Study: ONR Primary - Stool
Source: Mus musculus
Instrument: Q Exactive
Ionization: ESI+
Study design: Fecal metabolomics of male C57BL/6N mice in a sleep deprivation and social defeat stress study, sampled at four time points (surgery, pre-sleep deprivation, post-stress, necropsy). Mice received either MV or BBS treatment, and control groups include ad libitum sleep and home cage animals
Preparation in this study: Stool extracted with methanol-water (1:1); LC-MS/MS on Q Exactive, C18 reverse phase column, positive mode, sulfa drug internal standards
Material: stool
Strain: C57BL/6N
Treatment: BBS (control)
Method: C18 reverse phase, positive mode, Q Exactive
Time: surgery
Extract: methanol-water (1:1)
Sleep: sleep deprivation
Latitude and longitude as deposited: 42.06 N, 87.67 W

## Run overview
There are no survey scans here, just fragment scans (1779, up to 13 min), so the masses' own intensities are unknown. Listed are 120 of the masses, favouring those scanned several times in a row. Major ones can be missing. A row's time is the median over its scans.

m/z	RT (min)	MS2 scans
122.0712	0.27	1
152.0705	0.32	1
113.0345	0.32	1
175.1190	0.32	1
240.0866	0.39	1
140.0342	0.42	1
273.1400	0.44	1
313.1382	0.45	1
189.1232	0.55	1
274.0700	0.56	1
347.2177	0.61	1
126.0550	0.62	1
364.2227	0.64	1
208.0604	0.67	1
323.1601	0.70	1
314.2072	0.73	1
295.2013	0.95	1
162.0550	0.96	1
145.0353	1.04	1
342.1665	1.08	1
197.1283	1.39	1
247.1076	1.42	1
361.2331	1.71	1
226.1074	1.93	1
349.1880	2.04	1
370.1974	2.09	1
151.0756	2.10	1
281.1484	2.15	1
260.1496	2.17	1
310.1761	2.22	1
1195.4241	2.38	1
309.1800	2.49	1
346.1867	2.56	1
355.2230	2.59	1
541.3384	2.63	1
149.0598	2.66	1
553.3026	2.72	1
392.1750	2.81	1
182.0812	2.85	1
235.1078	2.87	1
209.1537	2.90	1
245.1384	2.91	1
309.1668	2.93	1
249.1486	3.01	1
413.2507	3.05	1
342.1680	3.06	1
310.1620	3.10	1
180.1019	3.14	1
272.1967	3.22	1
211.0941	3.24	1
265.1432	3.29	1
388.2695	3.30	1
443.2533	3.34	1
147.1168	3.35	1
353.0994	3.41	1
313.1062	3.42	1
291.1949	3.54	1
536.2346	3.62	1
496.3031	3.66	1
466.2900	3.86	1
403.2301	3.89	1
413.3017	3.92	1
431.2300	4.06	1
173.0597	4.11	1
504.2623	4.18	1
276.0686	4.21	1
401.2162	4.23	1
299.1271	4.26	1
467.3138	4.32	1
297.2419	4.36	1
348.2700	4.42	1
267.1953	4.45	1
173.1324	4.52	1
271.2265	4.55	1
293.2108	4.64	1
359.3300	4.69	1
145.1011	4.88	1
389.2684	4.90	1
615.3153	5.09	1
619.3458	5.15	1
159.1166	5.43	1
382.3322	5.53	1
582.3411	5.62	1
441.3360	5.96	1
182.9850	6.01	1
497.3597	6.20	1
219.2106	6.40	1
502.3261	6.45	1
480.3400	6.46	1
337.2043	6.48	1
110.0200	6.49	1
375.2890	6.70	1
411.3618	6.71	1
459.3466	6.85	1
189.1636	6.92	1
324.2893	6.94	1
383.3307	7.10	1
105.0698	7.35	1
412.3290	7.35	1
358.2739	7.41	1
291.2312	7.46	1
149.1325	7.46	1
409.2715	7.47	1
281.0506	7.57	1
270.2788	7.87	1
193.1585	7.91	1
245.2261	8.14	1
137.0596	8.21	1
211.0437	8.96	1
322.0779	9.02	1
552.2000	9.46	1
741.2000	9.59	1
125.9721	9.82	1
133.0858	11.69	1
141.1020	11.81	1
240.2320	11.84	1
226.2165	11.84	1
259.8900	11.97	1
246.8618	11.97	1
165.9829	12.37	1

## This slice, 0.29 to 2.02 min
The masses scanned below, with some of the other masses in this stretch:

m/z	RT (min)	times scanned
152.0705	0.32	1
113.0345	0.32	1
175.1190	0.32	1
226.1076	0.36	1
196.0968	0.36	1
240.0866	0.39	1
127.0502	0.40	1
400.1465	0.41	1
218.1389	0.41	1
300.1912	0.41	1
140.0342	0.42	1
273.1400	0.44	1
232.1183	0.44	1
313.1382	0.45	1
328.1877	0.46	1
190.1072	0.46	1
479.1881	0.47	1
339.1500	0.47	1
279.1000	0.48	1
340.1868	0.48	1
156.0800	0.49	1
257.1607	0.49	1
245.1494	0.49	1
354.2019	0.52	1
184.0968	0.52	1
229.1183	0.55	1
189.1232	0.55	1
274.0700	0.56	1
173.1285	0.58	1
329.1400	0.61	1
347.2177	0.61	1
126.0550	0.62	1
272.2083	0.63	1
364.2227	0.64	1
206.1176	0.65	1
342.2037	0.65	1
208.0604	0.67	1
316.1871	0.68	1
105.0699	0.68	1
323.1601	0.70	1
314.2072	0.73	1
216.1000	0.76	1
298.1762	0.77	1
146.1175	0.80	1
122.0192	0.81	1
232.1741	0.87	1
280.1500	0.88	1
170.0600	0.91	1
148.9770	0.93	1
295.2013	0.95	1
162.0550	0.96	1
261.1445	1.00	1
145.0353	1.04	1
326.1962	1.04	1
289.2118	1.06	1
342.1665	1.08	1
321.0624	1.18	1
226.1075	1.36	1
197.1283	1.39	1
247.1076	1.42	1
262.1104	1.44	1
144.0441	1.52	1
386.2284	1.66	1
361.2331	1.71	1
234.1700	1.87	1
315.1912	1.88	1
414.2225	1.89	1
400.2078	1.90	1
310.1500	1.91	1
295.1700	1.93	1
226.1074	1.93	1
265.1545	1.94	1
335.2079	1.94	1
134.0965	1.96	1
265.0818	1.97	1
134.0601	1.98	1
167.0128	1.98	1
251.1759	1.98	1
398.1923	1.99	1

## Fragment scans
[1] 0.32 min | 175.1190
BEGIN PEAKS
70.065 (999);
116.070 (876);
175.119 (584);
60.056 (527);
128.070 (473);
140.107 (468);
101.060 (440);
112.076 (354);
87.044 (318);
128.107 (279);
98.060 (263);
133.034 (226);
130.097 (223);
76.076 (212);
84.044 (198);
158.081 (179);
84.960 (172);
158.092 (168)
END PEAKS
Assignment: Ion formula C6H15N4O2+; adduct and structure open. May be an in-source fragment. Confidence 1.00.
Annotated peaks: 175.119 C6H15N4O2+ precursor | 158.092 C6H12N3O2+ (NH3 lost) | 130.097 C5H12N3O+ (CH3NO lost) | 116.070 C5H10NO2+ (CH5N3 lost) | 98.060 C5H8NO+ (CH7N3O lost) | 87.044 C4H7O2+ (C2H8N4 lost) | 84.044 C4H6NO+ (C2H9N3O lost) | 76.076 C3H10NO+ (C3H5N3O lost) | 70.065 C4H8N+ (C2H7N3O2 lost)

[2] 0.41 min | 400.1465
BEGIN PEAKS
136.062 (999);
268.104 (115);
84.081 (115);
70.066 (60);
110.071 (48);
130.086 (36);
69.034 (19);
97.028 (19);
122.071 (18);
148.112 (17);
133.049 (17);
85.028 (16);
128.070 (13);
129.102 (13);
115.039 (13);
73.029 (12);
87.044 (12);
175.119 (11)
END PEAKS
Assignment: Ion C15H22N5O8+, likely [M+H]+ of C15H21N5O8; structure open. Confidence 0.97.
Annotated peaks: 268.104 C10H14N5O4+ (C5H8O4 lost) | 136.062 C5H6N5+ | 110.071 C5H8N3+ | 84.081 C5H10N+ | 70.066 C4H8N+
Candidates for C15H21N5O8 [M+H]+, with the chance of each: Nc1ncnc2c1ncn2C1OC(COC2OC(CO)C(O)C2O)C(O)C1O: 17% | Nc1ncnc2c1ncn2C1OC(CO)C(O)C1OC1OC(CO)C(O)C1O: 12% | OCC1OC(Nc2ncnc3c2ncn3C2OC(CO)C(O)C2O)C(O)C1O: 12% | Nc1ncnc2c1ncn2C1OC(CO)C(OC2OC(CO)C(O)C2O)C1O: 5% | N=c1c2ncn(C3OC(CO)C(O)C3O)c2ncn1C1OC(CO)C(O)C1O: 3% | other: 51%

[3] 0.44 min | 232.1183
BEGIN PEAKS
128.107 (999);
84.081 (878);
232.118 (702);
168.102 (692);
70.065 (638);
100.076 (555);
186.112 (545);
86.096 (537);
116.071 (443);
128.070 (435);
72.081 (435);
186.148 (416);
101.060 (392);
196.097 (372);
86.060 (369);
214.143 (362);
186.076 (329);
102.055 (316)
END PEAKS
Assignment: Ion C10H18NO5+, likely [M+H]+ of C10H17NO5; structure open. Confidence 0.83.
Annotated peaks: 232.118 C10H18NO5+ precursor | 196.097 C10H14NO3+ (2 H2O lost) | 186.112 C9H16NO3+ (CH2O2 lost) | 186.076 C8H12NO4+ (C2H6O lost) | 168.102 C9H14NO2+ (CH2O2 + H2O lost) | 128.107 C7H14NO+ (C3H4O4 lost) | 128.070 C6H10NO2+ (C4H8O3 lost) | 116.071 C5H10NO2+ (C5H8O3 lost) | 102.055 C4H8NO2+ (C6H10O3 lost) | 101.060 C5H9O2+ (C5H9NO3 lost) | 100.076 C5H10NO+ (C5H8O4 lost) | 86.096 C5H12N+ (C5H6O5 lost) | 86.060 C4H8NO+ (C6H10O4 lost) | 84.081 C5H10N+ (C5H8O5 lost) | 72.081 C4H10N+ (C6H8O5 lost) | 70.065 C4H8N+ (C6H10O5 lost)

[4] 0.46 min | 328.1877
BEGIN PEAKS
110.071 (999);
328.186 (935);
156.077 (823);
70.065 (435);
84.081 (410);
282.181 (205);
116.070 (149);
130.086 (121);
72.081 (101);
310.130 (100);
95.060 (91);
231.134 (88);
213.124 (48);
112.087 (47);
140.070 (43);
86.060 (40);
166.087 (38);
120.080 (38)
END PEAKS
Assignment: Ion formula probably C15H26N3O5+. Confidence 0.66.
Annotated peaks: 328.186 C15H26N3O5+ precursor | 282.181 C14H24N3O3+ (CH2O2 lost) | 231.134 C10H19N2O4+ (C5H7NO lost) | 213.124 C10H17N2O3+ (C5H9NO2 lost) | 156.077 C6H10N3O2+ (C9H16O3 lost) | 140.070 C7H10NO2+ (C8H16N2O3 lost) | 130.086 C6H12NO2+ (C9H14N2O3 lost) | 116.070 C5H10NO2+ | 112.087 C5H10N3+ | 110.071 C5H8N3+ | 95.060 C5H7N2+ | 84.081 C5H10N+ | 72.081 C4H10N+ | 70.065 C4H8N+

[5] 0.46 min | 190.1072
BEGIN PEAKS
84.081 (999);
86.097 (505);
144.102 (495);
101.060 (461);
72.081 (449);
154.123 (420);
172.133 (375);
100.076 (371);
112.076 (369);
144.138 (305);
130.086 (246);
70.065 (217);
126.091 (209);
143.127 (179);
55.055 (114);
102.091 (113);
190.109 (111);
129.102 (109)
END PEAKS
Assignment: Ion formula C8H16NO4+; adduct and structure open. Confidence 1.00.
Annotated peaks: 190.109 C8H16NO4+ precursor | 144.102 C7H14NO2+ (CH2O2 lost) | 130.086 C6H12NO2+ (C2H4O2 lost) | 126.091 C7H12NO+ (CH2O2 + H2O lost) | 112.076 C6H10NO+ (C2H6O3 lost) | 102.091 C5H12NO+ (C3H4O3 lost) | 101.060 C5H9O2+ (C3H7NO2 lost) | 100.076 C5H10NO+ (C3H6O3 lost) | 86.097 C5H12N+ (C3H4O4 lost) | 84.081 C5H10N+ (C3H6O4 lost) | 72.081 C4H10N+ (C4H6O4 lost) | 70.065 C4H8N+ (C4H8O4 lost) | 55.055 C4H7+ (C4H9NO4 lost)

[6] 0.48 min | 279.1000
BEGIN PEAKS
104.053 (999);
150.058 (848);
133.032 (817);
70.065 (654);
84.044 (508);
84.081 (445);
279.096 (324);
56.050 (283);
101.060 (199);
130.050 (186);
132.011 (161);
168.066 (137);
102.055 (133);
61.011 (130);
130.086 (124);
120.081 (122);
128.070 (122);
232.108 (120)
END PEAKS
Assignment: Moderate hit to gamma-Glutamylmethionine, CSCCC(N=C(O)CCC(N)C(=O)O)C(=O)O; C10H18N2O5S as [M+H]+. The formula is firmer than the structure.
Annotated peaks: 168.066 C8H10NO3+ | 150.058 C5H12NO2S+ (C5H7NO3 lost) | 133.032 C5H9O2S+ (C5H10N2O3 lost) | 130.050 C5H8NO3+ (C5H11NO2S lost) | 104.053 C4H10NS+ (C6H9NO5 lost) | 102.055 C4H8NO2+ (C6H11NO3S lost) | 84.044 C4H6NO+ (C6H13NO4S lost) | 61.011 C2H5S+ | 56.050 C3H6N+

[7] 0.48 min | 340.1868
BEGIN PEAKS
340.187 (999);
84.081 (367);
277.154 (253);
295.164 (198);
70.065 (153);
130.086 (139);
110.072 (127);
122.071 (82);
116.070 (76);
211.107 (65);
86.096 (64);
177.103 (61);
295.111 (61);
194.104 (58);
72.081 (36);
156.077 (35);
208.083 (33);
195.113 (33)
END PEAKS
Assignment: Ion formula probably C16H26N3O5+. Confidence 0.83.
Annotated peaks: 340.187 C16H26N3O5+ precursor | 295.164 C15H23N2O4+ (CH3NO lost) | 277.154 C15H21N2O3+ (CH5NO2 lost) | 195.113 C10H15N2O2+ (C6H11NO3 lost) | 177.103 C10H13N2O+ (C6H13NO4 lost) | 156.077 C6H10N3O2+ (C10H16O3 lost) | 130.086 C6H12NO2+ | 122.071 C6H8N3+ | 116.070 C5H10NO2+ | 110.072 C5H8N3+ | 86.096 C5H12N+ | 84.081 C5H10N+ | 72.081 C4H10N+ | 70.065 C4H8N+

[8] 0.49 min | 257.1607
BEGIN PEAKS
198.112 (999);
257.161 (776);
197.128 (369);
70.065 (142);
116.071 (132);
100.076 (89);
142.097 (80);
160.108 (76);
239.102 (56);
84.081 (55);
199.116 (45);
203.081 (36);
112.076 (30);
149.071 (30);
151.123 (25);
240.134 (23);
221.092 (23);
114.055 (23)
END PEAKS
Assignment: Ion C11H21N4O3+, likely [M+H]+ of C11H20N4O3; structure open. Confidence 0.97.
Annotated peaks: 257.161 C11H21N4O3+ precursor | 198.112 C10H16NO3+ (CH5N3 lost) | 197.128 C10H17N2O2+ (CH4N2O lost) | 160.108 C6H14N3O2+ (C5H7NO lost) | 142.097 C6H12N3O+ (C5H9NO2 lost) | 116.071 C5H10NO2+ (C6H11N3O lost) | 100.076 C5H10NO+ (C6H11N3O2 lost) | 84.081 C5H10N+ (C6H11N3O3 lost) | 70.065 C4H8N+ (C7H13N3O3 lost)
Candidates for C11H20N4O3 [M+H]+, with the chance of each: N=C(N)NCCCCC(=O)N1CCCC1C(=O)O (in silico): 20% | other: 80%

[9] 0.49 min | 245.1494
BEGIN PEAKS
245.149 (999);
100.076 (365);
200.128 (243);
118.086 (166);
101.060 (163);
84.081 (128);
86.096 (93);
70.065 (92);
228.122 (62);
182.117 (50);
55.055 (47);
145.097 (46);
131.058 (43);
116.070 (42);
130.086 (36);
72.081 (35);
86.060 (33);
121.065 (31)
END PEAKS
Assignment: Ion formula C11H21N2O4+; adduct and structure open. Confidence 1.00. Likely class: Carboxylic acids and derivatives.
Annotated peaks: 245.149 C11H21N2O4+ precursor | 200.128 C10H18NO3+ (CH3NO lost) | 182.117 C10H16NO2+ (CH5NO2 lost) | 145.097 C6H13N2O2+ (C5H8O2 lost) | 130.086 C6H12NO2+ (C5H9NO2 lost) | 121.065 C8H9O+ | 118.086 C5H12NO2+ (C6H9NO2 lost) | 116.070 C5H10NO2+ (C6H11NO2 lost) | 101.060 C5H9O2+ (C6H12N2O2 lost) | 100.076 C5H10NO+ (C6H11NO3 lost) | 86.096 C5H12N+ (C6H9NO4 lost) | 86.060 C4H8NO+ (C7H13NO3 lost) | 84.081 C5H10N+ (C6H11NO4 lost) | 72.081 C4H10N+ (C7H11NO4 lost) | 70.065 C4H8N+ (C7H13NO4 lost) | 55.055 C4H7+ (C7H14N2O4 lost)

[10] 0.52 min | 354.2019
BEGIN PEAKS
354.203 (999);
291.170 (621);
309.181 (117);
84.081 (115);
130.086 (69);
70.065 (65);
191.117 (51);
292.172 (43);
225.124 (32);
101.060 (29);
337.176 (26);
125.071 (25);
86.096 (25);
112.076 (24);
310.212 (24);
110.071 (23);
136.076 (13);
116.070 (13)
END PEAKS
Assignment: Ion formula probably C17H28N3O5+. Confidence 0.64.
Annotated peaks: 354.203 C17H28N3O5+ precursor | 337.176 C17H25N2O5+ (NH3 lost) | 309.181 C16H25N2O4+ (CH3NO lost) | 291.170 C16H23N2O3+ (CH5NO2 lost) | 225.124 C11H17N2O3+ (C6H11NO2 lost) | 191.117 C11H15N2O+ (C6H13NO4 lost) | 130.086 C6H12NO2+ | 125.071 C6H9N2O+ | 101.060 C5H9O2+ | 84.081 C5H10N+ | 70.065 C4H8N+

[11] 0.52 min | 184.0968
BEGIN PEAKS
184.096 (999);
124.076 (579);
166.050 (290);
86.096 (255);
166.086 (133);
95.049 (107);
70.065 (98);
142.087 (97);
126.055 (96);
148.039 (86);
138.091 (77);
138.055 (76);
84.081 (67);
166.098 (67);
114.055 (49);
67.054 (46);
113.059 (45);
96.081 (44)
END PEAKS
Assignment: Ion formula C9H14NO3+; adduct and structure open. Confidence 1.00.
Annotated peaks: 184.096 C9H14NO3+ precursor | 166.086 C9H12NO2+ (H2O lost) | 142.087 C7H12NO2+ (C2H2O lost) | 138.091 C8H12NO+ (CH2O2 lost) | 138.055 C7H8NO2+ (C2H6O lost) | 126.055 C6H8NO2+ (C3H6O lost) | 124.076 C7H10NO+ (C2H4O2 lost) | 114.055 C5H8NO2+ (C4H6O lost) | 113.059 C6H9O2+ (C3H5NO lost) | 96.081 C6H10N+ (C3H4O3 lost) | 95.049 C6H7O+ (C3H7NO2 lost) | 86.096 C5H12N+ (C4H2O3 lost) | 84.081 C5H10N+ (C4H4O3 lost) | 70.065 C4H8N+ (C5H6O3 lost) | 67.054 C5H7+ (C4H7NO3 lost)
Candidates for C9H15NO4 [M+H-H2O]+, with the chance of each: CC(=CC(=O)NCCC(=O)O)CCO (in silico): 12% | other: 88%

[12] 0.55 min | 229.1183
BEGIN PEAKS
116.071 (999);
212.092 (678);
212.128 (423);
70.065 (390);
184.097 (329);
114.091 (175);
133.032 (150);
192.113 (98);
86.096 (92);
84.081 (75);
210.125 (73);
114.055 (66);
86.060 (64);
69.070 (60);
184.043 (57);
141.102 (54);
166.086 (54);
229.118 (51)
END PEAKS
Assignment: Ion C10H17N2O4+, likely [M+H]+ of C10H16N2O4; structure open. Confidence 0.98. Likely class: Carboxylic acids and derivatives.
Annotated peaks: 229.118 C10H17N2O4+ precursor | 212.092 C10H14NO4+ (NH3 lost) | 184.097 C9H14NO3+ (CH3NO lost) | 166.086 C9H12NO2+ (CH5NO2 lost) | 141.102 C7H13N2O+ (C3H4O3 lost) | 116.071 C5H10NO2+ (C5H7NO2 lost) | 114.091 C6H12NO+ (C4H5NO3 lost) | 114.055 C5H8NO2+ (C5H9NO2 lost) | 86.096 C5H12N+ (C5H5NO4 lost) | 86.060 C4H8NO+ (C6H9NO3 lost) | 84.081 C5H10N+ (C5H7NO4 lost) | 70.065 C4H8N+ (C6H9NO4 lost) | 69.070 C5H9+ (C5H8N2O4 lost)
Candidates for C10H16N2O4 [M+H]+, with the chance of each: CC(CC(N)=O)C(=O)N1CCCC1C(=O)O: 33% | NC(=O)CCCC(=O)N1CCCC1C(=O)O (in silico): 3% | other: 64%

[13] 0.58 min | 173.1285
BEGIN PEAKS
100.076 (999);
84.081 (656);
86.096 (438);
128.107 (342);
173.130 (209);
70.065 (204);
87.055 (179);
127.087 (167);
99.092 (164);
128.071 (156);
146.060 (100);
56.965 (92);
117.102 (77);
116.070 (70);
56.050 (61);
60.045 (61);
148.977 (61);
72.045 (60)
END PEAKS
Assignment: Ion C8H17N2O2+, likely [M+H]+ of C8H16N2O2; structure open. Confidence 0.81.
Annotated peaks: 173.130 C8H17N2O2+ precursor | 128.107 C7H14NO+ (CH3NO lost) | 128.071 C6H10NO2+ (C2H7N lost) | 127.087 C6H11N2O+ (C2H6O lost) | 117.102 C5H13N2O+ (C3H4O lost) | 116.070 C5H10NO2+ (C3H7N lost) | 100.076 C5H10NO+ (C3H7NO lost) | 99.092 C5H11N2+ (C3H6O2 lost) | 87.055 C3H7N2O+ (C5H10O lost) | 86.096 C5H12N+ (C3H5NO2 lost) | 84.081 C5H10N+ (C3H7NO2 lost) | 72.045 C3H6NO+ (C5H11NO lost) | 70.065 C4H8N+ (C4H9NO2 lost) | 60.045 C2H6NO+ (C6H11NO lost) | 56.050 C3H6N+ (C5H11NO2 lost)

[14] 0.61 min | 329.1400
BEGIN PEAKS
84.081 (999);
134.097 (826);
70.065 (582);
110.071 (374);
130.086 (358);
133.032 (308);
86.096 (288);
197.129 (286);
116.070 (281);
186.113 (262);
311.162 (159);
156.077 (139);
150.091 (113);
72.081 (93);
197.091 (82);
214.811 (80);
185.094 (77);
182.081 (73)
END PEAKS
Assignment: By mass alone: 156.077 C6H10N3O2+, 134.097 C9H12N+, 116.070 C5H10NO2+, 110.071 C5H8N3+, 86.096 C5H12N+, 84.081 C5H10N+, 72.081 C4H10N+, 70.065 C4H8N+. Possible markers: 110.071 (histidine immonium), 86.096 (leucine or isoleucine immonium), 84.081 (lysine or pipecolate immonium).

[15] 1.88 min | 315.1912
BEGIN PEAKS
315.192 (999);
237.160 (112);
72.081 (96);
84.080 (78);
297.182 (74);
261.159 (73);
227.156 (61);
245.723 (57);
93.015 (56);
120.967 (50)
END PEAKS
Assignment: Ion formula probably C15H27N2O5+. Confidence 0.71.
Annotated peaks: 315.192 C15H27N2O5+ precursor | 297.182 C15H25N2O4+ (H2O lost) | 237.160 C13H21N2O2+ (C2H6O3 lost) | 84.080 C5H10N+ | 72.081 C4H10N+

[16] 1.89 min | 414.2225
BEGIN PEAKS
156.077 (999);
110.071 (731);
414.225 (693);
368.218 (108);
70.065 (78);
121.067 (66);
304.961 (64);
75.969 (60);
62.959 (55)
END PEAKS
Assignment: Ion C19H32N3O7+, likely [M+H]+ of C19H31N3O7; structure open. Confidence 0.83.
Annotated peaks: 414.225 C19H32N3O7+ precursor | 368.218 C18H30N3O5+ (CH2O2 lost) | 156.077 C6H10N3O2+ | 110.071 C5H8N3+ | 70.065 C4H8N+

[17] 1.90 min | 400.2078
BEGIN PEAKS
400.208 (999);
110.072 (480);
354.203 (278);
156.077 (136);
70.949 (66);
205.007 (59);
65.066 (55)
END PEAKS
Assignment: Ion formula probably C18H30N3O7+. This ion alone may not settle the call. Confidence 0.82.
Annotated peaks: 400.208 C18H30N3O7+ precursor | 354.203 C17H28N3O5+ (CH2O2 lost) | 156.077 C6H10N3O2+ | 110.072 C5H8N3+

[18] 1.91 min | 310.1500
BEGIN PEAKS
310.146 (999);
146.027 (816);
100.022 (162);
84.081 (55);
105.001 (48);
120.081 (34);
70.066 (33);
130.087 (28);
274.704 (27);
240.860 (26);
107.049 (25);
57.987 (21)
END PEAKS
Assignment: By mass alone: 84.081 C5H10N+. Ranked ion formulas (unconfirmed): C13H28NO3S2+, score 0.13.

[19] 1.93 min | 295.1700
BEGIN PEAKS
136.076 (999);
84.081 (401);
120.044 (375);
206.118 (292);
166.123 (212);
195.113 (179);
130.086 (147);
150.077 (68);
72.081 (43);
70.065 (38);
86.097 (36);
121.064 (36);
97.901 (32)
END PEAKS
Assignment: By mass alone: 130.086 C6H12NO2+, 84.081 C5H10N+. Possible markers: 84.081 (lysine or pipecolate immonium).

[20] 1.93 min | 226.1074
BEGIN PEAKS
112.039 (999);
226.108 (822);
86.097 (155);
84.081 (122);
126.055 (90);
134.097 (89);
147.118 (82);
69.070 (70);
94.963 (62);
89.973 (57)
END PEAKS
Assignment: Ion formula probably C11H16NO4+. A better scan would help confirm this. Confidence 0.78.
Annotated peaks: 226.108 C11H16NO4+ precursor | 134.097 C9H12N+ (C2H4O4 lost) | 126.055 C6H8NO2+ (C5H8O2 lost) | 112.039 C5H6NO2+ (C6H10O2 lost) | 86.097 C5H12N+ (C6H4O4 lost) | 84.081 C5H10N+ (C6H6O4 lost) | 69.070 C5H9+ (C6H7NO4 lost)

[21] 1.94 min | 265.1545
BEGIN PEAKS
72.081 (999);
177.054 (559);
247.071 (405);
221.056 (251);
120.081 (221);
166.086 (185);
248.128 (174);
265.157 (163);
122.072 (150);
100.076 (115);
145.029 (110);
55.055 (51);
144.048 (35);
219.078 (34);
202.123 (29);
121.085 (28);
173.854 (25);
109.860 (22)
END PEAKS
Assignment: Tentatively Valylphenylalanine, CC(C)C(N)C(=O)NC(Cc1ccccc1)C(=O)O or a related isomer (C14H20N2O3, [M+H]+). Confidence 0.66.
Annotated peaks: 265.157 C14H21N2O3+ precursor | 248.128 C14H18NO3+ (NH3 lost) | 177.054 C10H9O3+ (C4H12N2 lost) | 166.086 C9H12NO2+ (C5H9NO lost) | 145.029 C9H5O2+ | 122.072 C8H10O+• | 120.081 C8H10N+ (C6H11NO3 lost) | 100.076 C5H10NO+ (C9H11NO2 lost) | 72.081 C4H10N+ (C10H11NO3 lost) | 55.055 C4H7+
Candidates for C14H20N2O3 [M+H]+, with the chance of each: Valylphenylalanine, CC(C)C(N)C(=O)NC(Cc1ccccc1)C(=O)O: 50% | other: 50%

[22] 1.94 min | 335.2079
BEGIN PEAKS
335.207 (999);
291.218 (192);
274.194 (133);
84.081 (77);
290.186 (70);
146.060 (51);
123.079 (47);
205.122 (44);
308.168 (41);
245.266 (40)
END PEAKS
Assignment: Ion C17H27N4O3+, likely [M+H]+ of C17H26N4O3; structure open. Confidence 0.76.
Annotated peaks: 335.207 C17H27N4O3+ precursor | 291.218 C16H27N4O+ (CO2 lost) | 290.186 C16H24N3O2+ (CH3NO lost) | 205.122 C13H17O2+ (C4H10N4O lost) | 146.060 C9H8NO+ (C8H19N3O2 lost) | 123.079 C6H9N3+• | 84.081 C5H10N+

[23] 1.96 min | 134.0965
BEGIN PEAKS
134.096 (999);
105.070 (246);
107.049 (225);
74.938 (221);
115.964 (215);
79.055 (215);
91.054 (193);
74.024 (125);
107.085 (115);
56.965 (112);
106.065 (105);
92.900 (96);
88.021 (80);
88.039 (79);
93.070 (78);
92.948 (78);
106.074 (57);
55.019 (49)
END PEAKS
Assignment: Ion formula C9H12N+; adduct and structure open. May be an in-source fragment.

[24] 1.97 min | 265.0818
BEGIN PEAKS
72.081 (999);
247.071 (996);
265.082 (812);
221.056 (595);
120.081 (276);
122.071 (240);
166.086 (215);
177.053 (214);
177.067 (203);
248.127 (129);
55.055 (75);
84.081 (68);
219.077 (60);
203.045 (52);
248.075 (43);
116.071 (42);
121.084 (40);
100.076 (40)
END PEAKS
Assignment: Ion formula probably C12H13N2O5+. Confidence 0.64.
Annotated peaks: 265.082 C12H13N2O5+ precursor | 247.071 C12H11N2O4+ (H2O lost) | 221.056 C10H9N2O4+ (C2H4O lost) | 219.077 C11H11N2O3+ (CH2O2 lost) | 203.045 C10H7N2O3+ (C2H6O2 lost) | 177.067 C9H9N2O2+ (C3H4O3 lost) | 166.086 C9H12NO2+ (C3HNO3 lost) | 120.081 C8H10N+ (C4H3NO5 lost) | 55.055 C4H7+

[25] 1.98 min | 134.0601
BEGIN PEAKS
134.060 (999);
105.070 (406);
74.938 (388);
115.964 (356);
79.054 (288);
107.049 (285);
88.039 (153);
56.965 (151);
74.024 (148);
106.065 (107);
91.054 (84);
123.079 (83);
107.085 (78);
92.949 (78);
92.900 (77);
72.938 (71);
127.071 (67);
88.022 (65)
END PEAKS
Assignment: Ion formula probably C8H8NO+.

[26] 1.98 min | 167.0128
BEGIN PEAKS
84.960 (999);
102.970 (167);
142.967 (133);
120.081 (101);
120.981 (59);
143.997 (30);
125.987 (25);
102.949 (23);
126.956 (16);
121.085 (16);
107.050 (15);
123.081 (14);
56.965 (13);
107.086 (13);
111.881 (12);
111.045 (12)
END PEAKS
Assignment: Probably not a sample metabolite as such: calcium adduct ion, CaC5H7N2O2+. Confidence 0.86.

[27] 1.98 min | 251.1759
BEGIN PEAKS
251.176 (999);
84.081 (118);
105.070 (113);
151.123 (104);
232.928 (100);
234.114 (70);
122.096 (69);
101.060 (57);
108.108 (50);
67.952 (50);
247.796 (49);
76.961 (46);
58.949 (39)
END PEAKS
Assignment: Ion formula probably C14H23N2O2+. A better scan would help confirm this. Confidence 0.82.
Annotated peaks: 251.176 C14H23N2O2+ precursor | 151.123 C9H15N2+ (C5H8O2 lost) | 122.096 C8H12N+ (C6H11NO2 lost) | 105.070 C8H9+ (C6H14N2O2 lost) | 101.060 C5H9O2+ (C9H14N2 lost) | 84.081 C5H10N+ (C9H13NO2 lost)

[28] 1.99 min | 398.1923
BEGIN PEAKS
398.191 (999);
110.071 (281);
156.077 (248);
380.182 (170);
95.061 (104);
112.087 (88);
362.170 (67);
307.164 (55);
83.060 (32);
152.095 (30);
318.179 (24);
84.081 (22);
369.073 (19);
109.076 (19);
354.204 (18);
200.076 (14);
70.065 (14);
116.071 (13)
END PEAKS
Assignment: Ion C18H28N3O7+, likely [M+H]+ of C18H27N3O7; structure open. A better scan would help confirm this. Confidence 0.87.
Annotated peaks: 398.191 C18H28N3O7+ precursor | 380.182 C18H26N3O6+ (H2O lost) | 362.170 C18H24N3O5+ (2 H2O lost) | 200.076 C5H14NO7+ (C13H14N2 lost) | 156.077 C6H10N3O2+ | 152.095 C8H12N2O+• | 116.071 C5H10NO2+ | 112.087 C5H10N3+ | 110.071 C5H8N3+ | 109.076 C6H9N2+ | 95.061 C5H7N2+ | 84.081 C5H10N+ | 83.060 C4H7N2+ | 70.065 C4H8N+

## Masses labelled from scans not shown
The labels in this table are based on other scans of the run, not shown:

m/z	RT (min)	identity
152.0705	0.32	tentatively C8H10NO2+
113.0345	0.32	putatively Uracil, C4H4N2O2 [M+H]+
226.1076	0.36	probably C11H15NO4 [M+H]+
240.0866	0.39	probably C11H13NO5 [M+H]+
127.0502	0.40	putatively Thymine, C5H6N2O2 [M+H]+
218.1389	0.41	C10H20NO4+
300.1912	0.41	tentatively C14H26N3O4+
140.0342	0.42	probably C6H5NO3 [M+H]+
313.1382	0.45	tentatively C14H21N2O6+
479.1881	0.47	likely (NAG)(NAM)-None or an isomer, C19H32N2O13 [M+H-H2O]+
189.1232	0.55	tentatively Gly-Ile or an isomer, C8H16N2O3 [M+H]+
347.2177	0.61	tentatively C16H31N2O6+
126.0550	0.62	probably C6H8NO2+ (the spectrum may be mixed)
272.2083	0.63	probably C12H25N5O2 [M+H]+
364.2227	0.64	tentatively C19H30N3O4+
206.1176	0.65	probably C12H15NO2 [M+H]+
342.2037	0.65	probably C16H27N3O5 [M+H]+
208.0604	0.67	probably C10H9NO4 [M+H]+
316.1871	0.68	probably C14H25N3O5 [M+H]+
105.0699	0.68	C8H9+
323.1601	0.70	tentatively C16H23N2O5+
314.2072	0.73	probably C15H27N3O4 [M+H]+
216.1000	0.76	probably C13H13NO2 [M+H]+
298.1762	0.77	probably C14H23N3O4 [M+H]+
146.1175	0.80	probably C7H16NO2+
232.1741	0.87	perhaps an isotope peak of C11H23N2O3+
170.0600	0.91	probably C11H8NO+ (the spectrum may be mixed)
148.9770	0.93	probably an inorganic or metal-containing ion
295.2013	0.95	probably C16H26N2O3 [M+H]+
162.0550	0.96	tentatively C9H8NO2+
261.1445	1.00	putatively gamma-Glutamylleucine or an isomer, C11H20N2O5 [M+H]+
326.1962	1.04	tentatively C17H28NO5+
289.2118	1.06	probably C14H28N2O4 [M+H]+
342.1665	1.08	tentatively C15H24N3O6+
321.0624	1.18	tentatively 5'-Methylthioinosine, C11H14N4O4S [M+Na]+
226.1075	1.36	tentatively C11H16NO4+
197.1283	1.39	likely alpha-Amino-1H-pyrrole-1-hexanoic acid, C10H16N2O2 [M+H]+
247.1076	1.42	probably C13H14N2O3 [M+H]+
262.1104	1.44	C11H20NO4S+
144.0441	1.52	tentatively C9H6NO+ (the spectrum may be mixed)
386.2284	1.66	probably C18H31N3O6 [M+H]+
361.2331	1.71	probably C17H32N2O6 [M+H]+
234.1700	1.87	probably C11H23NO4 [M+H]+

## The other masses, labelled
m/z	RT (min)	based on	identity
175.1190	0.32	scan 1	C6H15N4O2+
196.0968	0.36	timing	probably [M+H-2H2O]+ of the molecule that gives 232.1183 (C10H17NO5)
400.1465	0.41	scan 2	probably C15H21N5O8 [M+H]+
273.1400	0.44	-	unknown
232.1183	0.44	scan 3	probably C10H17NO5 [M+H]+
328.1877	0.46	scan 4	tentatively C15H26N3O5+
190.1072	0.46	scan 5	C8H16NO4+
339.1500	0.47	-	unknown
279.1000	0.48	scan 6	tentatively gamma-Glutamylmethionine or an isomer, C10H18N2O5S [M+H]+
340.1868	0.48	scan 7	tentatively C16H26N3O5+
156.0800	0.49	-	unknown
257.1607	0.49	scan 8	probably C11H20N4O3 [M+H]+
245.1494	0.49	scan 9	C11H21N2O4+
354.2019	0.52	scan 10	tentatively C17H28N3O5+
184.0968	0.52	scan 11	C9H14NO3+
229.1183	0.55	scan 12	probably C10H16N2O4 [M+H]+
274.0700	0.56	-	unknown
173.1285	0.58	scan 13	probably C8H16N2O2 [M+H]+
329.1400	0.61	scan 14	unknown
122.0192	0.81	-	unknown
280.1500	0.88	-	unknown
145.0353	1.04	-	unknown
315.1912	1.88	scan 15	tentatively C15H27N2O5+
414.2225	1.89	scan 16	probably C19H31N3O7 [M+H]+
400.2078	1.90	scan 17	tentatively C18H30N3O7+
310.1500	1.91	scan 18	unknown
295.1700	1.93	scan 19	unknown
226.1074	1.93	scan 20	tentatively C11H16NO4+
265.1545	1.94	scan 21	tentatively Valylphenylalanine or an isomer, C14H20N2O3 [M+H]+
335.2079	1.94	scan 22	probably C17H26N4O3 [M+H]+
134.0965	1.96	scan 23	probably C9H12N+
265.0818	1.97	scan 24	tentatively C12H13N2O5+
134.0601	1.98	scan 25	tentatively C8H8NO+
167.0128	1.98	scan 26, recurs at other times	probably a calcium adduct ion (perhaps background, or a peak's tail)
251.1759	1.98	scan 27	tentatively C14H23N2O2+
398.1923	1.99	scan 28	probably C18H27N3O7 [M+H]+

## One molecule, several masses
- At 0.44 min, 2 masses probably come from one molecule, C10H17NO5: 232.1183 [M+H]+ and 196.0968 [M+H-2H2O]+.